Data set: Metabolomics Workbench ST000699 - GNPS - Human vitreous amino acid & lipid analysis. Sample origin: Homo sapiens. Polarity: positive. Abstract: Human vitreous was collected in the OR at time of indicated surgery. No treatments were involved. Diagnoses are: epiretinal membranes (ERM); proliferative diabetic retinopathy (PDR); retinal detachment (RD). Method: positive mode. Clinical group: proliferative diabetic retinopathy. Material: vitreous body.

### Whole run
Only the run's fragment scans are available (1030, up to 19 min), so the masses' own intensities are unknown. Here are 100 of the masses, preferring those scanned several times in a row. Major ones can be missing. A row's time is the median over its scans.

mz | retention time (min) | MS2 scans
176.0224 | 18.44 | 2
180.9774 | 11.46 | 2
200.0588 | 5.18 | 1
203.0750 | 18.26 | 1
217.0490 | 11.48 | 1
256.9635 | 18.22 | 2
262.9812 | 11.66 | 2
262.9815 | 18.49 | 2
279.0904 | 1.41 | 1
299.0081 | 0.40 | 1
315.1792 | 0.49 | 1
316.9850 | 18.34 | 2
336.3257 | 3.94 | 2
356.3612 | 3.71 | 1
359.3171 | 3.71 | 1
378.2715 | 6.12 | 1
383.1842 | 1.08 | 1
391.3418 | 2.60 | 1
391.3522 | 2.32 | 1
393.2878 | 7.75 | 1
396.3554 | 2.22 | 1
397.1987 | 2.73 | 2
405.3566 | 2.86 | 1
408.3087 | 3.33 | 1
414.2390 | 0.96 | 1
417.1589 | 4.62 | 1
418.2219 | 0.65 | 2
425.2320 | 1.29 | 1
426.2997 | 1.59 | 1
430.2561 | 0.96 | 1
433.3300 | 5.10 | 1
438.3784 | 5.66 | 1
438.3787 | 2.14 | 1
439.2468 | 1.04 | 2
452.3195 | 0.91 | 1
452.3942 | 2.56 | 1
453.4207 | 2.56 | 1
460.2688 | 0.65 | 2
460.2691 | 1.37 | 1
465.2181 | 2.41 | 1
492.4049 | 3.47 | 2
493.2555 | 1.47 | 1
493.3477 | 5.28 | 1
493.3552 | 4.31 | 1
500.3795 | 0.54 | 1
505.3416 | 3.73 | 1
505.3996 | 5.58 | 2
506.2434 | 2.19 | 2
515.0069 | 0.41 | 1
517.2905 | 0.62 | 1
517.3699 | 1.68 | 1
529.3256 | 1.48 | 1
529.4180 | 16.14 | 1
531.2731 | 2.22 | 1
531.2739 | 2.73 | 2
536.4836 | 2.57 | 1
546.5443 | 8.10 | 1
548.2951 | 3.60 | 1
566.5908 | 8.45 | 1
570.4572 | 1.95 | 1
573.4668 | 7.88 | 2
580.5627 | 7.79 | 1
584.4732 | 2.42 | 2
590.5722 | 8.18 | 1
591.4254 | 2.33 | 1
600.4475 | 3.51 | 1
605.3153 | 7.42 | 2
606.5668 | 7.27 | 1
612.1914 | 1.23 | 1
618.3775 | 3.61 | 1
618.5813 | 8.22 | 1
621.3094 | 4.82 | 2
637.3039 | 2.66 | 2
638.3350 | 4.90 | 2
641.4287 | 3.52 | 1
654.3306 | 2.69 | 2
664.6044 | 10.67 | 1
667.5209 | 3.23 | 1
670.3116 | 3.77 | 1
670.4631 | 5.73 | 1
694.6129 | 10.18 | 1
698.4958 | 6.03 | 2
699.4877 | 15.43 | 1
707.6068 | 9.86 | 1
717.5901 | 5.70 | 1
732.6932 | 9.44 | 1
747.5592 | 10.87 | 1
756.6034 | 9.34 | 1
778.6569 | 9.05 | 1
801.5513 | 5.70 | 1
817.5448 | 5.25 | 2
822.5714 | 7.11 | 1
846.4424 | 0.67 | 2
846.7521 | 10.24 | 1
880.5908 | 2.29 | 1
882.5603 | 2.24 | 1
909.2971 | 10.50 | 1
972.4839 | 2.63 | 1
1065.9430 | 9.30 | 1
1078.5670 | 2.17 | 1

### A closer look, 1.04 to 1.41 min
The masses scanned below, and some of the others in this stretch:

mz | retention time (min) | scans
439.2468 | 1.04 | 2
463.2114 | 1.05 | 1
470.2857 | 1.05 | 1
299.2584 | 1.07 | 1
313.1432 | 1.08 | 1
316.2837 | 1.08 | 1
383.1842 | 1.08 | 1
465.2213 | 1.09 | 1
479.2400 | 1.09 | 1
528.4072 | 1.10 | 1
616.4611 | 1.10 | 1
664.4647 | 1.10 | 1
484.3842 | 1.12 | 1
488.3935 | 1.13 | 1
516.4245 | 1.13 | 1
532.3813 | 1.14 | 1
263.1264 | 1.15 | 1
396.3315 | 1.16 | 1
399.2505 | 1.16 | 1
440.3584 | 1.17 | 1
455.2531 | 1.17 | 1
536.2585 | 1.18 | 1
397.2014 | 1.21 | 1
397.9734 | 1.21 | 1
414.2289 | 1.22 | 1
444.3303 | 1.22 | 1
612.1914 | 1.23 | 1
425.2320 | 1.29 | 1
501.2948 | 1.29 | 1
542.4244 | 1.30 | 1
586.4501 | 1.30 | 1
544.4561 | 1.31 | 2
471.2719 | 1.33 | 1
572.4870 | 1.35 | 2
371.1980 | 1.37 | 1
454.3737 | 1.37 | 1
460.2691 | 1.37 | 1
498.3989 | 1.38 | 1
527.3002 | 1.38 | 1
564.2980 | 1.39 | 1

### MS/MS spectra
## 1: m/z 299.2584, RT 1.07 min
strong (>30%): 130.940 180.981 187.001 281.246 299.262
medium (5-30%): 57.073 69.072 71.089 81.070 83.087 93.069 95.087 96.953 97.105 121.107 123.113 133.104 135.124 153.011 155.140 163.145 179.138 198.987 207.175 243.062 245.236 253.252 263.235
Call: Ion C18H35O3+, likely [M+H]+ of C18H34O3; structure open.

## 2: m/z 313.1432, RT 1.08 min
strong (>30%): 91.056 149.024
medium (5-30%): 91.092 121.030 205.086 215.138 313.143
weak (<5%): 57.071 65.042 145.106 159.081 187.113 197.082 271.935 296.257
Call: [M+H]+ of C19H20O4; probably Benzyl butyl phthalate, CCCCOC(=O)c1ccccc1C(=O)OCc1ccccc1 or a near isomer. Estimated probability 0.80. Likely class: Benzene and substituted derivatives. A better scan would help confirm this.
Assigned peaks:
  m/z 149.024 C8H5O3+ (loss of C11H16O)
  m/z 205.086 C12H13O3+ (loss of C7H8O)
  m/z 313.143 precursor

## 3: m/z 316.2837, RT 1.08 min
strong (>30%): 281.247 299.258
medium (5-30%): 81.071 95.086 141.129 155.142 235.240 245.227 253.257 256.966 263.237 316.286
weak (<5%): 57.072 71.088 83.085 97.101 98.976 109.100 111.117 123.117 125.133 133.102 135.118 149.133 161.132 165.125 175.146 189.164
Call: Comes out with scan 1, and together they fit one molecule, C18H34O3, as [M+H]+ there and [M+NH4]+ here. So this ion is probably C18H38NO3+.
Assigned peaks:
  m/z 95.086 C7H11+
  m/z 109.100 C8H13+
  m/z 141.129 C9H17O+ (loss of C9H21NO2)
  m/z 155.142 C10H19O+ (loss of C8H19NO2)
  m/z 245.227 C18H29+
  m/z 263.237 C18H31O+ (loss of 2 H2O + NH3)
  m/z 281.247 C18H33O2+ (loss of H2O + NH3)
  m/z 299.258 C18H35O3+ (loss of NH3)
  m/z 316.286 precursor
Candidates for C18H34O3 [M+NH4]+, with the chance of each:
  10-Oxooctadecanoic acid, CCCCCCCCC(=O)CCCCCCCCC(=O)O, p=0.19
  FA 18:1+1O, CCCCCCCCC1OC1CCCCCCCC(=O)O, p=0.13
  9-Oxooctadecanoic acid, CCCCCCCCCC(=O)CCCCCCCC(=O)O, p=0.10
  8-oxo-octadecanoic acid, CCCCCCCCCCC(=O)CCCCCCC(=O)O, p=0.03
  12-Oxooctadecanoic acid, CCCCCCC(=O)CCCCCCCCCCC(=O)O, p=0.03
  something else, p=0.52

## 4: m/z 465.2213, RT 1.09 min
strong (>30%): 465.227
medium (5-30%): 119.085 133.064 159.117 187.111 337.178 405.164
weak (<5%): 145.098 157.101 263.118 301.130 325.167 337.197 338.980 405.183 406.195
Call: Fragments with one fitting formula: 159.117 C12H15+, 157.101 C12H13+.

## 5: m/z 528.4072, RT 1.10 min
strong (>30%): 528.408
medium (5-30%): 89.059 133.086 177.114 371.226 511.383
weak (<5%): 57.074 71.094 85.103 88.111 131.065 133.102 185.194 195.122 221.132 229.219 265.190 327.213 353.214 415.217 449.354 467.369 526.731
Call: The ion is C26H58NO9+. Estimated probability 0.98.
Assigned peaks:
  m/z 89.059 C4H9O2+
  m/z 133.086 C6H13O3+
  m/z 133.102 C10H13+
  m/z 177.114 C11H15NO+•
  m/z 221.132 C17H17+
  m/z 371.226 C16H35O9+ (loss of C10H23N)
  m/z 511.383 C26H55O9+ (loss of NH3)
  m/z 528.408 precursor

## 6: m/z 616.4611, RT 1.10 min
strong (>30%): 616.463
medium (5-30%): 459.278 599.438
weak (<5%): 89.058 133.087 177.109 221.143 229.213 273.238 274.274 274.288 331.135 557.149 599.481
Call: Tentative composition C30H66NO11+. A better scan would help confirm this. Estimated probability 0.70.
Assigned peaks:
  m/z 459.278 C20H43O11+ (loss of C10H23N)
  m/z 599.438 C30H63O11+ (loss of NH3)
  m/z 616.463 precursor
Candidates for C30H62O11 [M+NH4]+, with the chance of each:
  CCCCCCCCCCOCCOCCOCCOCCOCCOCCOCCOCCOCCOCCO, p=0.25
  CCCCCCC(CCC)OCCOCCOCCOCCOCCOCCOCCOCCOCCOCCO, p=0.03
  something else, p=0.72

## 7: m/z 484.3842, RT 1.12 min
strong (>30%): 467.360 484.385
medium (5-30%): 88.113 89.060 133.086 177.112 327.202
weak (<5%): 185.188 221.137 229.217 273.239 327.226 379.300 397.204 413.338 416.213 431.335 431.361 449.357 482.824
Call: The ion is C24H54NO8+. Estimated probability 0.97. Likely class: Organooxygen compounds.
Assigned peaks:
  m/z 89.060 C4H9O2+
  m/z 133.086 C6H13O3+
  m/z 177.112 C8H17O4+
  m/z 221.137 C10H21O5+
  m/z 229.217 C14H29O2+
  m/z 327.202 C14H31O8+ (loss of C10H23N)
  m/z 467.360 C24H51O8+ (loss of NH3)
  m/z 484.385 precursor

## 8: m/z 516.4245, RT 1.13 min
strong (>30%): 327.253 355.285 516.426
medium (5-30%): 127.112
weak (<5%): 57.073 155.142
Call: Ion C29H58NO6+, likely [M+NH4]+ of C29H54O6; structure open. Estimated probability 0.99. Likely class: Glycerolipids.
Assigned peaks:
  m/z 127.112 C8H15O+
  m/z 327.253 C19H35O4+ (loss of C10H23NO2)
  m/z 355.285 C21H39O4+ (loss of C8H19NO2)
  m/z 516.426 precursor

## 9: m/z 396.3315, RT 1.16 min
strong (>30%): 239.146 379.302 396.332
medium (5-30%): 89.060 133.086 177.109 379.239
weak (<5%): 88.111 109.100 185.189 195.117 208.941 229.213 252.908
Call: Tentative composition C20H46NO6+. This spectrum alone may not be enough to confirm it.

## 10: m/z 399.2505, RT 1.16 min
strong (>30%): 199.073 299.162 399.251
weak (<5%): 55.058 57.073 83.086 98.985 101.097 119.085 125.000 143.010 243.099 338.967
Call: [M+H]+, C18H39O7P, CCCCOCCOP(=O)(OCCOCCCC)OCCOCCCC, Tri(butoxyethyl)phosphate [level 2]. (Organic phosphoric acids and derivatives).
Assigned peaks:
  m/z 83.086 C6H11+
  m/z 98.985 H4O4P+
  m/z 101.097 C6H13O+ (*CCOCCCC)
  m/z 125.000 C2H6O4P+
  m/z 143.010 C2H8O5P+
  m/z 199.073 C6H16O5P+
  m/z 243.099 C8H20O6P+ (loss of C10H20O)
  m/z 299.162 C12H28O6P+ (*OP(=O)(OCCOCCCC)OCCOCCCC)
  m/z 399.251 precursor

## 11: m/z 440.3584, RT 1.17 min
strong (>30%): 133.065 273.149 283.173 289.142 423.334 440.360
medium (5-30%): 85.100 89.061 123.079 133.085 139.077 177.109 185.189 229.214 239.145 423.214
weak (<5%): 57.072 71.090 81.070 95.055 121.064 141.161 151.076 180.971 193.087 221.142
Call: [M+NH4]+ of C22H46O7; a weak lead is CCCCCCCCCCOCCOCCOCCOCCOCCOCCO or something close to it.

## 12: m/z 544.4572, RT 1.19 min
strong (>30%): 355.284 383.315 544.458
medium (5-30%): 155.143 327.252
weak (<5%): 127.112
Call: Ion C31H62NO6+, likely [M+NH4]+ of C31H58O6; structure open. Estimated probability 0.99. Likely class: Glycerolipids.
Assigned peaks:
  m/z 155.143 C10H19O+
  m/z 327.252 C19H35O4+
  m/z 355.284 C21H39O4+ (loss of C10H23NO2)
  m/z 383.315 C23H43O4+ (loss of C8H19NO2)
  m/z 544.458 precursor

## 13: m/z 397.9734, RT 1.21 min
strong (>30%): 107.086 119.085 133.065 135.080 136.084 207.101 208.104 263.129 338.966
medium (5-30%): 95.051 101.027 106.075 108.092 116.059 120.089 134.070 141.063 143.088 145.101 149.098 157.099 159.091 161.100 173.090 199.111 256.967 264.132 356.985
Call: Fragments with one fitting formula: 119.085 C9H11+, 107.086 C8H11+.

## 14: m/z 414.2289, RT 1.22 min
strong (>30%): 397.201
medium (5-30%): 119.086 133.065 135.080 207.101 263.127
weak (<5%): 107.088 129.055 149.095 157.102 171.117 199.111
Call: Ion C24H32NO5+, likely [M+NH4]+ of C24H28O5; structure open. Estimated probability 0.86.
Assigned peaks:
  m/z 119.086 C9H11+
  m/z 133.065 C9H9O+
  m/z 135.080 C9H11O+
  m/z 207.101 C12H15O3+
  m/z 263.127 C15H19O4+ (loss of C9H13NO)
  m/z 397.201 C24H29O5+ (loss of NH3)

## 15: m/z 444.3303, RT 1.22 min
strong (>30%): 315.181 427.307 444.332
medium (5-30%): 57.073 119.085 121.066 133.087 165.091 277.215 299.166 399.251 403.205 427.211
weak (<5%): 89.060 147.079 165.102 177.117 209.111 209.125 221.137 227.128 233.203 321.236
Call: Likely CC(C)(C)CC(C)(C)c1ccc(OCCOCCOCCOCCOCCO)cc1 (C24H42O6, [M+NH4]+). Estimated probability 0.76. Likely class: Benzene and substituted derivatives.
Assigned peaks:
  m/z 119.085 C9H11+
  m/z 121.066 C8H9O+
  m/z 147.079 C10H11O+
  m/z 165.091 C10H13O2+
  m/z 315.181 C16H27O6+ (*c1ccc(OCCOCCOCCOCCOCCO)cc1)
  m/z 427.307 C24H43O6+ (loss of NH3)
  m/z 444.332 precursor
Candidates for C24H42O6 [M+NH4]+, with the chance of each:
  CC(C)(C)CC(C)(C)c1ccc(OCCOCCOCCOCCOCCO)cc1, p=0.76
  something else, p=0.24

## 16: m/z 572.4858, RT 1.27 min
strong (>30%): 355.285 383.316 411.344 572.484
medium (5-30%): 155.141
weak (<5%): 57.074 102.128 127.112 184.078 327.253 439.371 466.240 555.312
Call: Lipid: TG 30:0 (C33H62O6, [M+NH4]+).
Assigned peaks:
  m/z 102.128 C6H16N+
  m/z 327.253 C19H35O4+
  m/z 355.285 C21H39O4+
  m/z 383.316 C23H43O4+ (loss of C10H23NO2)
  m/z 572.484 precursor

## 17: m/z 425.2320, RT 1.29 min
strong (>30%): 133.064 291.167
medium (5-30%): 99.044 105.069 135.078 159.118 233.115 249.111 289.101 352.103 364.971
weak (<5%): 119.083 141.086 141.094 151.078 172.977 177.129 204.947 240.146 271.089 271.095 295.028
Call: Tentative composition C26H33O5+. A better scan would help confirm this. Estimated probability 0.72.
Assigned peaks:
  m/z 99.044 C5H7O2+
  m/z 105.069 C8H9+
  m/z 133.064 C9H9O+
  m/z 249.111 C14H17O4+ (loss of C12H16O)

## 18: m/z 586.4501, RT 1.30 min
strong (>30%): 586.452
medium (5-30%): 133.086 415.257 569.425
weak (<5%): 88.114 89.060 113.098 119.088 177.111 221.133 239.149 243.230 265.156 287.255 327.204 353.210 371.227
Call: [M+NH4]+ of C29H60O10; a weak lead is CCCCCCCCCCCOCCOCCOCCOCCOCCOCCOCCOCCOCCO or something close to it. Estimated probability 0.50.
Assigned peaks:
  m/z 89.060 C4H9O2+
  m/z 133.086 C6H13O3+
  m/z 221.133 C17H17+
  m/z 239.149 C10H23O6+
  m/z 327.204 C14H31O8+
  m/z 371.227 C16H35O9+
  m/z 415.257 C18H39O10+ (loss of C11H25N)
  m/z 569.425 C29H61O10+ (loss of NH3)
  m/z 586.452 precursor
Candidates for C29H60O10 [M+NH4]+, with the chance of each:
  CCCCCCCCCCCOCCOCCOCCOCCOCCOCCOCCOCCOCCO, p=0.24
  CCCCCCCCCC(C)OCCOCCOCCOCCOCCOCCOCCOCCOCCO (in silico), p=0.05
  something else, p=0.71

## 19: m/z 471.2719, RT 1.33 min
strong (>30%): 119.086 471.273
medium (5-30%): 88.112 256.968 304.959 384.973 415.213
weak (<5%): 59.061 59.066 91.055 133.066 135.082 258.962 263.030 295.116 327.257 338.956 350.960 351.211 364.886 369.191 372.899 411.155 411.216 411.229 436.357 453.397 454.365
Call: Fragments with one fitting formula: 119.086 C9H11+, 88.112 C5H14N+, 59.061 C2H7N2+.

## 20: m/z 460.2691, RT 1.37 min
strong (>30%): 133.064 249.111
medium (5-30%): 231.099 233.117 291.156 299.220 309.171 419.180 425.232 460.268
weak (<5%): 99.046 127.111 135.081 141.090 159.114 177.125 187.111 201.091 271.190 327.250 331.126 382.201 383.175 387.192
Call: Ion C26H38NO6+, likely [M+NH4]+ of C26H34O6; structure open. Estimated probability 0.82.
Assigned peaks:
  m/z 133.064 C9H9O+
  m/z 135.081 C9H11O+
  m/z 141.090 C8H13O2+
  m/z 233.117 C14H17O3+
  m/z 249.111 C14H17O4+
  m/z 299.220 C17H31O4+ (loss of C9H7NO2)
  m/z 309.171 C17H25O5+ (loss of C9H13NO)
  m/z 382.201 C23H28NO4+
  m/z 425.232 C26H33O5+ (loss of H2O + NH3)
  m/z 460.268 precursor

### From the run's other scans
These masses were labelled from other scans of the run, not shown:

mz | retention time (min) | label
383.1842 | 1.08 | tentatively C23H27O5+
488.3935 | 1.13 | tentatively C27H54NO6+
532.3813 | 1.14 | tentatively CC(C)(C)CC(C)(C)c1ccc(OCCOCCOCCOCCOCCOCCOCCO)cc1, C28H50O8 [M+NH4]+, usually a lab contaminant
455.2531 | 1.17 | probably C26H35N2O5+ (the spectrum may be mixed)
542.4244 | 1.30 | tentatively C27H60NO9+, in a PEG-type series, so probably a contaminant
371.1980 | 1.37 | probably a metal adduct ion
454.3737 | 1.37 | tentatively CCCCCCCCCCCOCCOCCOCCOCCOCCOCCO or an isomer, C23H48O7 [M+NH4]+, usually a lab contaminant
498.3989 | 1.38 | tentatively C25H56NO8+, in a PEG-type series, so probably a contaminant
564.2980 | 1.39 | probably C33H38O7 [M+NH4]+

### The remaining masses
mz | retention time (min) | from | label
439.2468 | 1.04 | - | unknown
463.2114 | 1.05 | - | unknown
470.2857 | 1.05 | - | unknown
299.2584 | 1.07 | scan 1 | probably C18H34O3 [M+H]+
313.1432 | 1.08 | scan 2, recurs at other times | likely Benzyl butyl phthalate or an isomer, C19H20O4 [M+H]+, usually a lab contaminant (perhaps background, or a peak's tail)
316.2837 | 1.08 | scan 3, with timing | probably [M+NH4]+ of the molecule that gives 299.2584 (C18H34O3)
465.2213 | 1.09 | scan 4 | unknown
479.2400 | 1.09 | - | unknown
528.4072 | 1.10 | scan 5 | C26H58NO9+
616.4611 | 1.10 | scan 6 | tentatively C30H66NO11+
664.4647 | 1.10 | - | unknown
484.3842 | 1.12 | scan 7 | C24H54NO8+
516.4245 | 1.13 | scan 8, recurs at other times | probably C29H54O6 [M+NH4]+ (perhaps background, or a peak's tail)
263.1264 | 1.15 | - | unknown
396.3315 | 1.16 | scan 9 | tentatively C20H46NO6+
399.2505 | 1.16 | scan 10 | putatively Tri(butoxyethyl)phosphate, C18H39O7P [M+H]+, usually a lab contaminant
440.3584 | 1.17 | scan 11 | tentatively CCCCCCCCCCOCCOCCOCCOCCOCCOCCO or an isomer, C22H46O7 [M+NH4]+, usually a lab contaminant
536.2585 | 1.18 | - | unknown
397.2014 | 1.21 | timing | probably [M+H]+ of the molecule that gives 414.2289 (C24H28O5)
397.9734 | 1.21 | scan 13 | unknown
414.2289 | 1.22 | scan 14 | probably C24H28O5 [M+NH4]+
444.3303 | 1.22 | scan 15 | likely CC(C)(C)CC(C)(C)c1ccc(OCCOCCOCCOCCOCCO)cc1, C24H42O6 [M+NH4]+, usually a lab contaminant
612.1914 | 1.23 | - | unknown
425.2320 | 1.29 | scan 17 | tentatively C26H33O5+
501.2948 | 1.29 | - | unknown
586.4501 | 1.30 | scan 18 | tentatively CCCCCCCCCCCOCCOCCOCCOCCOCCOCCOCCOCCOCCO or an isomer, C29H60O10 [M+NH4]+, usually a lab contaminant
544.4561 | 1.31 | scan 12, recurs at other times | probably C31H58O6 [M+NH4]+ (perhaps background, or a peak's tail)
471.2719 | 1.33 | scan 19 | unknown
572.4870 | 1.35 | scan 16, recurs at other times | TG 30:0, C33H62O6 [M+NH4]+ (perhaps background, or a peak's tail)
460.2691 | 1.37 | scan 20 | probably C26H34O6 [M+NH4]+
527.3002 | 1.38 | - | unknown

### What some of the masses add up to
- At 1.07 min, 2 masses probably come from one molecule, C18H34O3: 299.2584 [M+H]+ and 316.2837 [M+NH4]+.
- At 1.22 min, 2 masses probably come from one molecule, C24H28O5: 414.2289 [M+NH4]+ and 397.2014 [M+H]+.